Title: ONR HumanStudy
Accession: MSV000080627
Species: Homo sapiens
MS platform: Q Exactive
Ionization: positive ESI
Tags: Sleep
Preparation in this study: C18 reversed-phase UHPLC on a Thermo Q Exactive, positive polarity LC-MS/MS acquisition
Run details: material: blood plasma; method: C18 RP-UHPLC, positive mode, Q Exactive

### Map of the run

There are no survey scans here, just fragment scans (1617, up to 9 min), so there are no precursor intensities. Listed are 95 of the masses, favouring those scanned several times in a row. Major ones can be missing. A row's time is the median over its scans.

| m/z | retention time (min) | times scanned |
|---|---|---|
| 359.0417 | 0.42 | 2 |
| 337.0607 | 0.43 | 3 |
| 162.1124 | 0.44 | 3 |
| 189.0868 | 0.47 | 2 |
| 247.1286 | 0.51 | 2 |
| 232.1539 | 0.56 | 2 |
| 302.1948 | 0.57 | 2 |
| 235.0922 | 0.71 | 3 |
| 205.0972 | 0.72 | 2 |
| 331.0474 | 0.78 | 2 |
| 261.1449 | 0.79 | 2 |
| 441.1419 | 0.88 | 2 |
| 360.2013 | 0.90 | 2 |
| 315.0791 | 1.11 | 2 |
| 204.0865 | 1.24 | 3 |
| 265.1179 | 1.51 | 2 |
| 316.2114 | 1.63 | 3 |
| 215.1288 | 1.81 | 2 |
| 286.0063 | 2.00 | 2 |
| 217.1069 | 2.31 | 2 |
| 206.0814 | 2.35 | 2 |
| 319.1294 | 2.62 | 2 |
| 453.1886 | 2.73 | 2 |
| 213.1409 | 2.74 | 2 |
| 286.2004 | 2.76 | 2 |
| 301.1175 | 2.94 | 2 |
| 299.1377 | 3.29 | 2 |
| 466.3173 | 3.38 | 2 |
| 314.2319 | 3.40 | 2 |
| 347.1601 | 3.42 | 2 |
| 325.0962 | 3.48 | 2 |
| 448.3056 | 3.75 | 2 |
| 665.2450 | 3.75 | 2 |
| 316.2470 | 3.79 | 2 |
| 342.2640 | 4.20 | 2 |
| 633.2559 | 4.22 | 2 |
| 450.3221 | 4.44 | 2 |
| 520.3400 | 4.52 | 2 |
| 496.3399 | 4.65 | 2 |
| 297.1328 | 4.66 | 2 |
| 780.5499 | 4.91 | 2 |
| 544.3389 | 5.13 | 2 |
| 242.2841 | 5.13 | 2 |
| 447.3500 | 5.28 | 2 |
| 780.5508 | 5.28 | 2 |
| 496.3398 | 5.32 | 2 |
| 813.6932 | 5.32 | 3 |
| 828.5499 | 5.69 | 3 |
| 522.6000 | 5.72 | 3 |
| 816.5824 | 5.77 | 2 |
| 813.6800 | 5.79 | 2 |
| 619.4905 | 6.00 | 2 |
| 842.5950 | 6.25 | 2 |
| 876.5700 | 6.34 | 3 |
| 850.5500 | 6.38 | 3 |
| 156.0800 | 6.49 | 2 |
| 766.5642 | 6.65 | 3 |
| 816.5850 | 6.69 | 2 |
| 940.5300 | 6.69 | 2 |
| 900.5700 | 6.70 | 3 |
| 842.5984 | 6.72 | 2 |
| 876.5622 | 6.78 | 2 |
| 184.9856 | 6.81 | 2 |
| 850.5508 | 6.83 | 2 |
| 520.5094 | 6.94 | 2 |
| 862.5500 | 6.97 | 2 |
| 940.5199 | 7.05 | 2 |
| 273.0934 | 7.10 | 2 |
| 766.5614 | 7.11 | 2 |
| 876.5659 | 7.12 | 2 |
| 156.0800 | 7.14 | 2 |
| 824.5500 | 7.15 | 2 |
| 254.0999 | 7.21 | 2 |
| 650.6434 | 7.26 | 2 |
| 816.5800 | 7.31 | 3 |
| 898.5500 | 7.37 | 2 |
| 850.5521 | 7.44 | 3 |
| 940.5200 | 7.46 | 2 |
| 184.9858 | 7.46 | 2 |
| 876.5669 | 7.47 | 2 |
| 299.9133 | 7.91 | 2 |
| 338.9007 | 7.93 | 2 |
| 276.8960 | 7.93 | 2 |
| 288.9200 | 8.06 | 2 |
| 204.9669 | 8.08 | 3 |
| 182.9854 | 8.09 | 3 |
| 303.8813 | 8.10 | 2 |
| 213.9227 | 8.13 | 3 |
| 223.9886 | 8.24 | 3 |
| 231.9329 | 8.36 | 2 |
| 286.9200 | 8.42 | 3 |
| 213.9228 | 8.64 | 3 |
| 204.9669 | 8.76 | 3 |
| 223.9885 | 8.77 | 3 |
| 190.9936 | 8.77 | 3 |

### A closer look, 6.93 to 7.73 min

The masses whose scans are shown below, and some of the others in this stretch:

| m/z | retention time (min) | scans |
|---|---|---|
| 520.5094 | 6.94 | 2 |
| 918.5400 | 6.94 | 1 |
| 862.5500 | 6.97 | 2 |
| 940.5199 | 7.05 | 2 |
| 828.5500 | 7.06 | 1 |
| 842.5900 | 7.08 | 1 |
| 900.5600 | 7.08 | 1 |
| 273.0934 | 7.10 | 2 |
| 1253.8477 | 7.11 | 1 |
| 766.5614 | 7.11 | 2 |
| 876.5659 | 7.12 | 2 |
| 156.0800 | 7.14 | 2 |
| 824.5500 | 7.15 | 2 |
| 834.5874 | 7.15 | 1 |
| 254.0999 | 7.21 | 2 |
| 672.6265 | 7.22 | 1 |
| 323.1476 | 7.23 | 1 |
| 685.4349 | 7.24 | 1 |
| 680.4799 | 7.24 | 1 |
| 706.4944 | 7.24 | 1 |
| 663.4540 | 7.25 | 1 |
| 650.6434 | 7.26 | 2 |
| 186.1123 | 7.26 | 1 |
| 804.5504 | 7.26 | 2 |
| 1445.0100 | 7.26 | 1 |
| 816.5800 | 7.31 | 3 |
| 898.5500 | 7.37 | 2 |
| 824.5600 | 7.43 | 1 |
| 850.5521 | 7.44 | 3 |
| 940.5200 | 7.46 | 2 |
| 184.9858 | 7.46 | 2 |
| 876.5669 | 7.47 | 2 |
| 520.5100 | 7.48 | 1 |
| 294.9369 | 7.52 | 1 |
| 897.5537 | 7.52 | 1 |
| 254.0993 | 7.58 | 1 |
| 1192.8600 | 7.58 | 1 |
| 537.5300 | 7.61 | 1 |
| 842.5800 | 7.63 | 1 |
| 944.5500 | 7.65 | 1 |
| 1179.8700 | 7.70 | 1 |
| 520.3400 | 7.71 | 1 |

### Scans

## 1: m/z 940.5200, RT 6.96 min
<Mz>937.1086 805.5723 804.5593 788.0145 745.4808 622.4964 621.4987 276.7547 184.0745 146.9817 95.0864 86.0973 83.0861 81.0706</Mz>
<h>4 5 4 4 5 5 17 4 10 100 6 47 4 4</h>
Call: Low-mass fragments fit 95.0864 C7H11+, 86.0973 C5H12N+.

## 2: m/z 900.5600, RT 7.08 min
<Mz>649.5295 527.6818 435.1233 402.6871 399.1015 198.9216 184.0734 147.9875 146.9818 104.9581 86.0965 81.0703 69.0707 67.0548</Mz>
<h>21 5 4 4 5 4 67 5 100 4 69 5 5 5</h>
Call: Low-mass fragments fit 86.0965 C5H12N+, 81.0703 C6H9+.

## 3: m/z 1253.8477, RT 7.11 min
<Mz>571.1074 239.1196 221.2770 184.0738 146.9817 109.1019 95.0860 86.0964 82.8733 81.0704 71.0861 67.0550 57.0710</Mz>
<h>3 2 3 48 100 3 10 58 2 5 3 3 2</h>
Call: Low-mass fragments fit 95.0860 C7H11+, 86.0964 C5H12N+.

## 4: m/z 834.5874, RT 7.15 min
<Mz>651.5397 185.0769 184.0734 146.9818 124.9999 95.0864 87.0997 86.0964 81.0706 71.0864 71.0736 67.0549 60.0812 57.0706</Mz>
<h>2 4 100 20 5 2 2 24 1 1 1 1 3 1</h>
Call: A weak lead: PC 40:7, C48H82NO8P, [M+H]+. What was isolated is the M+2 isotope of that ion.

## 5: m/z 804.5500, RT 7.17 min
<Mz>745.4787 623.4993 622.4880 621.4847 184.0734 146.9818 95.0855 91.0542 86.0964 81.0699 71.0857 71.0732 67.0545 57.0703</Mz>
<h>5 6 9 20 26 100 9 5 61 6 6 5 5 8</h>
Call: Ion C44H80NNaO8P+, likely [M+Na]+ of C44H80NO8P; structure open. Likely class: Glycerophospholipids.
Peak assignments: m/z 745.4787 C41H71NaO8P+ (C3H9N lost); m/z 146.9818 C2H5NaO4P+; m/z 95.0855 C7H11+; m/z 91.0542 C7H7+; m/z 86.0964 C5H12N+; m/z 81.0699 C6H9+; m/z 71.0857 C5H11+; m/z 67.0545 C5H7+; m/z 57.0703 C4H9+

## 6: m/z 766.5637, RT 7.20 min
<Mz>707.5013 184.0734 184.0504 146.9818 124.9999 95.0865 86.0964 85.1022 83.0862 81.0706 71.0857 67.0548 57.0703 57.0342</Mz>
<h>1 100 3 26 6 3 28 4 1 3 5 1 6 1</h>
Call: Low-mass fragments fit 86.0964 C5H12N+, 71.0857 C5H11+, 57.0703 C4H9+.

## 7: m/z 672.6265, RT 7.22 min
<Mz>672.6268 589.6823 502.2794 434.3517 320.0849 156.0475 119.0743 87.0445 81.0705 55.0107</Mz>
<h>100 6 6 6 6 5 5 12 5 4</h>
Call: Ion formula C42H83NNaO3+; adduct and structure open. Another ion of the same compound would help confirm this.

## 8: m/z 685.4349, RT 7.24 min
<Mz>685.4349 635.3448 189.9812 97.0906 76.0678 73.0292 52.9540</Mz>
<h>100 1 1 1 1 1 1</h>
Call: Ion formula C42H63NaO4P+; adduct and structure open. Another ion of the same compound would help confirm this.

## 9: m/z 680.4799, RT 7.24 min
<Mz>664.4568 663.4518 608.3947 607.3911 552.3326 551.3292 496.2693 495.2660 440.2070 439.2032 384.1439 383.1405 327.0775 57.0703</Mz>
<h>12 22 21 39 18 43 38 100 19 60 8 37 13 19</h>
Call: Likely Tris(2,4-di-tert-butylphenyl)phosphate, CC(C)(C)c1ccc(OP(=O)(Oc2ccc(C(C)(C)C)cc2C(C)(C)C)Oc2ccc(C(C)(C)C)cc2C(C)(C)C)c(C(C)(C)C)c1 (C42H63O4P, [M+NH4]+). Likely class: Organic phosphoric acids and derivatives.
Structure candidates for C42H63O4P [M+NH4]+, most likely first: Tris(2,4-di-tert-butylphenyl)phosphate, CC(C)(C)c1ccc(OP(=O)(Oc2ccc(C(C)(C)C)cc2C(C)(C)C)Oc2ccc(C(C)(C)C)cc2C(C)(C)C)c(C(C)(C)C)c1 (0.86); something else (0.14)
Peak assignments: m/z 663.4518 C42H64O4P+ (NH3 lost); m/z 607.3911 C38H56O4P+ (C4H11N lost); m/z 551.3292 C34H48O4P+ (C8H19N lost); m/z 495.2660 C30H40O4P+ (C12H27N lost); m/z 439.2032 C26H32O4P+; m/z 383.1405 C22H24O4P+; m/z 327.0775 C18H16O4P+; m/z 57.0703 C4H9+ from *C(C)(C)C

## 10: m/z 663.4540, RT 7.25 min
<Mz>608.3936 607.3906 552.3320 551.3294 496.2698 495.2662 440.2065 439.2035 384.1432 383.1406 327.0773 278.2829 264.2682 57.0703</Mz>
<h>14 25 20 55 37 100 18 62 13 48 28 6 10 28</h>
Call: Elutes with scan 9, and the two masses fit one molecule, C42H63O4P, as [M+NH4]+ there and [M+H]+ here. Level 2: Tris(2,4-di-tert-butylphenyl)phosphate | C42H63O4P | [M+H]+ | CC(C)(C)c1ccc(OP(=O)(Oc2ccc(C(C)(C)C)cc2C(C)(C)C)Oc2ccc(C(C)(C)C)cc2C(C)(C)C)c(C(C)(C)C)c1. Belongs to Organic acids and derivatives / Organic phosphoric acids and derivatives.
Peak assignments: m/z 607.3906 C38H56O4P+ (C4H8 lost); m/z 551.3294 C34H48O4P+ (C8H16 lost); m/z 495.2662 C30H40O4P+ (C12H24 lost); m/z 439.2035 C26H32O4P+; m/z 383.1406 C22H24O4P+; m/z 327.0773 C18H16O4P+

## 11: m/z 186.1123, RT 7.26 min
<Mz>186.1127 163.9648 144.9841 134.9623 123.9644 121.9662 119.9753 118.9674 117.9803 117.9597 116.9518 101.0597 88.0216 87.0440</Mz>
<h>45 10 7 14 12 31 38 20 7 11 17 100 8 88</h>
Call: Tentative composition C9H16NO3+. Another ion of the same compound would help confirm this.
Peak assignments: m/z 186.1127 precursor; m/z 101.0597 C5H9O2+ (C4H7NO lost); m/z 87.0440 C4H7O2+ (C5H9NO lost)

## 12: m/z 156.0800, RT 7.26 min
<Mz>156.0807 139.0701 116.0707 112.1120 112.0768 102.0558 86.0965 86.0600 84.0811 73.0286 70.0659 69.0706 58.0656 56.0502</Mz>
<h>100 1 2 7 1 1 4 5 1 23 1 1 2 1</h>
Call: Unassigned.

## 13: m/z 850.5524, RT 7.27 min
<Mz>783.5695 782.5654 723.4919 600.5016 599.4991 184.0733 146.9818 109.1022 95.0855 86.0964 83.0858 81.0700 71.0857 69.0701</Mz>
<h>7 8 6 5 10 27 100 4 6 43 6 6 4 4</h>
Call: Low-mass fragments fit 95.0855 C7H11+, 86.0964 C5H12N+, 83.0858 C6H11+, 81.0700 C6H9+.

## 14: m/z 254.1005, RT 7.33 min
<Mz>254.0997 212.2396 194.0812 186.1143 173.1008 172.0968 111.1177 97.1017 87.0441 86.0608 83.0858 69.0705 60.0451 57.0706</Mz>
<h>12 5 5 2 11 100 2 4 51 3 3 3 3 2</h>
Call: [M+Na]+ of C10H17NO5; best candidate, uncertain: 2-[acetyl(2-acetyloxyethyl)amino]ethyl acetate, CC(=O)OCCN(CCOC(C)=O)C(C)=O. Likely class: Carboxylic acids and derivatives.
Structure candidates for C10H17NO5 [M+Na]+, most likely first: 2-[acetyl(2-acetyloxyethyl)amino]ethyl acetate, CC(=O)OCCN(CCOC(C)=O)C(C)=O (0.64); something else (0.36)
Peak assignments: m/z 254.0997 precursor; m/z 194.0812 C10H12NO3+; m/z 172.0968 C8H14NO3+ (C2H3NaO2 lost); m/z 97.1017 C7H13+ (C3H4NNaO5 lost); m/z 87.0441 C4H7O2+ (C6H10NNaO3 lost)

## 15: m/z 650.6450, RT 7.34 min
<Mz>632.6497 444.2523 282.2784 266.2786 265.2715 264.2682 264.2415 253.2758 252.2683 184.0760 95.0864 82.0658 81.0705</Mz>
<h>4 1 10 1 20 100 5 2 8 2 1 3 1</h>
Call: Cer 18:1;O2/24:0, C42H83NO3, [M+H]+; ceramide by its class-specific fragments.
Peak assignments: m/z 282.2784 C18H36NO+; m/z 264.2682 C18H34N+; m/z 252.2683 C17H34N+

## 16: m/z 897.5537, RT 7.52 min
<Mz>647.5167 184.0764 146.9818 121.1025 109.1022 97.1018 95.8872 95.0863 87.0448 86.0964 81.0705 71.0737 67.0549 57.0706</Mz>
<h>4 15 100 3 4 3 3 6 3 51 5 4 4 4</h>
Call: Low-mass fragments fit 95.0863 C7H11+, 86.0964 C5H12N+. Often a marker: 86.0964 (leucine or isoleucine immonium); isomers are possible.

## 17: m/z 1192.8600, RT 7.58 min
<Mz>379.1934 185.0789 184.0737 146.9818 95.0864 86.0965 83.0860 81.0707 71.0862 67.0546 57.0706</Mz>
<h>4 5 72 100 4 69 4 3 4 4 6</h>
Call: Low-mass fragments fit 86.0965 C5H12N+, 57.0706 C4H9+.

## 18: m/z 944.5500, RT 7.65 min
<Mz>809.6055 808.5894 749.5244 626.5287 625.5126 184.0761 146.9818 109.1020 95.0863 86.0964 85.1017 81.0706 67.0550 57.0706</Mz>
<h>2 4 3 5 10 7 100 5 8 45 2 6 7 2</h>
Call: Low-mass fragments fit 109.1020 C8H13+, 95.0863 C7H11+, 86.0964 C5H12N+, 81.0706 C6H9+, 67.0550 C5H7+.

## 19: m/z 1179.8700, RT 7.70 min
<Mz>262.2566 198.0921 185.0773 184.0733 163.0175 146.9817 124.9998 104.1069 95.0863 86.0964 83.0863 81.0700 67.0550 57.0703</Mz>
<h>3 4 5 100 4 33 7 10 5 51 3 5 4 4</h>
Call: Low-mass fragments fit 104.1069 C5H14NO+, 95.0863 C7H11+, 86.0964 C5H12N+.

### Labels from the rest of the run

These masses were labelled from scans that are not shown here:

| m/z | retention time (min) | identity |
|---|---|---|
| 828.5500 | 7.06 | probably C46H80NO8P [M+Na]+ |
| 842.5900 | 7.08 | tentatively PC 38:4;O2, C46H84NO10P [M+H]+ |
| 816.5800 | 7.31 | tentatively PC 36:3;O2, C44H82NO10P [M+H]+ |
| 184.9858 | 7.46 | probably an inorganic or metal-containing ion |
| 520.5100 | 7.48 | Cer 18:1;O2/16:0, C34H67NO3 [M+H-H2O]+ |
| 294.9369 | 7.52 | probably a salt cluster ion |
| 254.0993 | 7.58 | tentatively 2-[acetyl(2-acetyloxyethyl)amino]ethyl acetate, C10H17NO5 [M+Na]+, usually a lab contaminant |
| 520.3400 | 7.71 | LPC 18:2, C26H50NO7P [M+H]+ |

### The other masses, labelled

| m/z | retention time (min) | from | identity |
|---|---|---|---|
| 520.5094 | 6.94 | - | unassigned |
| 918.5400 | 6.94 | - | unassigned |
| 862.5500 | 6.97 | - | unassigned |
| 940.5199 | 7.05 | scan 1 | unassigned |
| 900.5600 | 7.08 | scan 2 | unassigned |
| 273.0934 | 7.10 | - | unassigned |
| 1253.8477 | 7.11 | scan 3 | unassigned |
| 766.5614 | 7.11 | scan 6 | unassigned |
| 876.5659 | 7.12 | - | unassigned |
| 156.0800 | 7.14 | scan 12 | unassigned |
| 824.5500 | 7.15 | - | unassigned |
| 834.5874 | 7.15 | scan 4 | perhaps an isotope peak of C48H83NO8P+ |
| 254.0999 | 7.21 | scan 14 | tentatively 2-[acetyl(2-acetyloxyethyl)amino]ethyl acetate, C10H17NO5 [M+Na]+, usually a lab contaminant |
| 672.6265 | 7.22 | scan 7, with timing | probably [M+Na]+ of the molecule that gives 650.6434 (Cer 18:1;O2/24:0) |
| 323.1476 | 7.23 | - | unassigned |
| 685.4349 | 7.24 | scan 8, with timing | probably [M+Na]+ of the molecule that gives 663.4540 (putatively Tris(2,4-di-tert-butylphenyl)phosphate), usually a lab contaminant |
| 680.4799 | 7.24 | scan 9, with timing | probably [M+NH4]+ of the molecule that gives 663.4540 (putatively Tris(2,4-di-tert-butylphenyl)phosphate), usually a lab contaminant |
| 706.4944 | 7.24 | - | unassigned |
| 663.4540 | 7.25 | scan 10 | putatively Tris(2,4-di-tert-butylphenyl)phosphate, C42H63O4P [M+H]+, usually a lab contaminant |
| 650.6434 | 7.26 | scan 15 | Cer 18:1;O2/24:0, C42H83NO3 [M+H]+ |
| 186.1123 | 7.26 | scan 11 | tentatively C9H16NO3+ |
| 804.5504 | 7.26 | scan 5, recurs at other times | probably C44H80NO8P [M+Na]+ (perhaps background, or a peak's tail) |
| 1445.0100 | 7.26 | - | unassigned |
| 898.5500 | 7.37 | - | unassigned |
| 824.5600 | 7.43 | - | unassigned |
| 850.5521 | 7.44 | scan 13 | unassigned |
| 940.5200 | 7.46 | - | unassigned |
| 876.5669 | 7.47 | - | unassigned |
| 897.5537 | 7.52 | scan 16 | unassigned |
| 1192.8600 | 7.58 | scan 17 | unassigned |
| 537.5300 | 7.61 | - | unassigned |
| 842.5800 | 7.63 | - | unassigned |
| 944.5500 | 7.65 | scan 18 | unassigned |
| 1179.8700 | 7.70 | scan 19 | unassigned |

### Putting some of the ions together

- At 7.25 min, 3 masses probably come from one molecule, putatively Tris(2,4-di-tert-butylphenyl)phosphate (C42H63O4P), usually a lab contaminant: 663.4540 [M+H]+, 685.4349 [M+Na]+ and 680.4799 [M+NH4]+.
- At 7.26 min, 2 masses probably come from one molecule, Cer 18:1;O2/24:0 (C42H83NO3): 650.6434 [M+H]+ and 672.6265 [M+Na]+.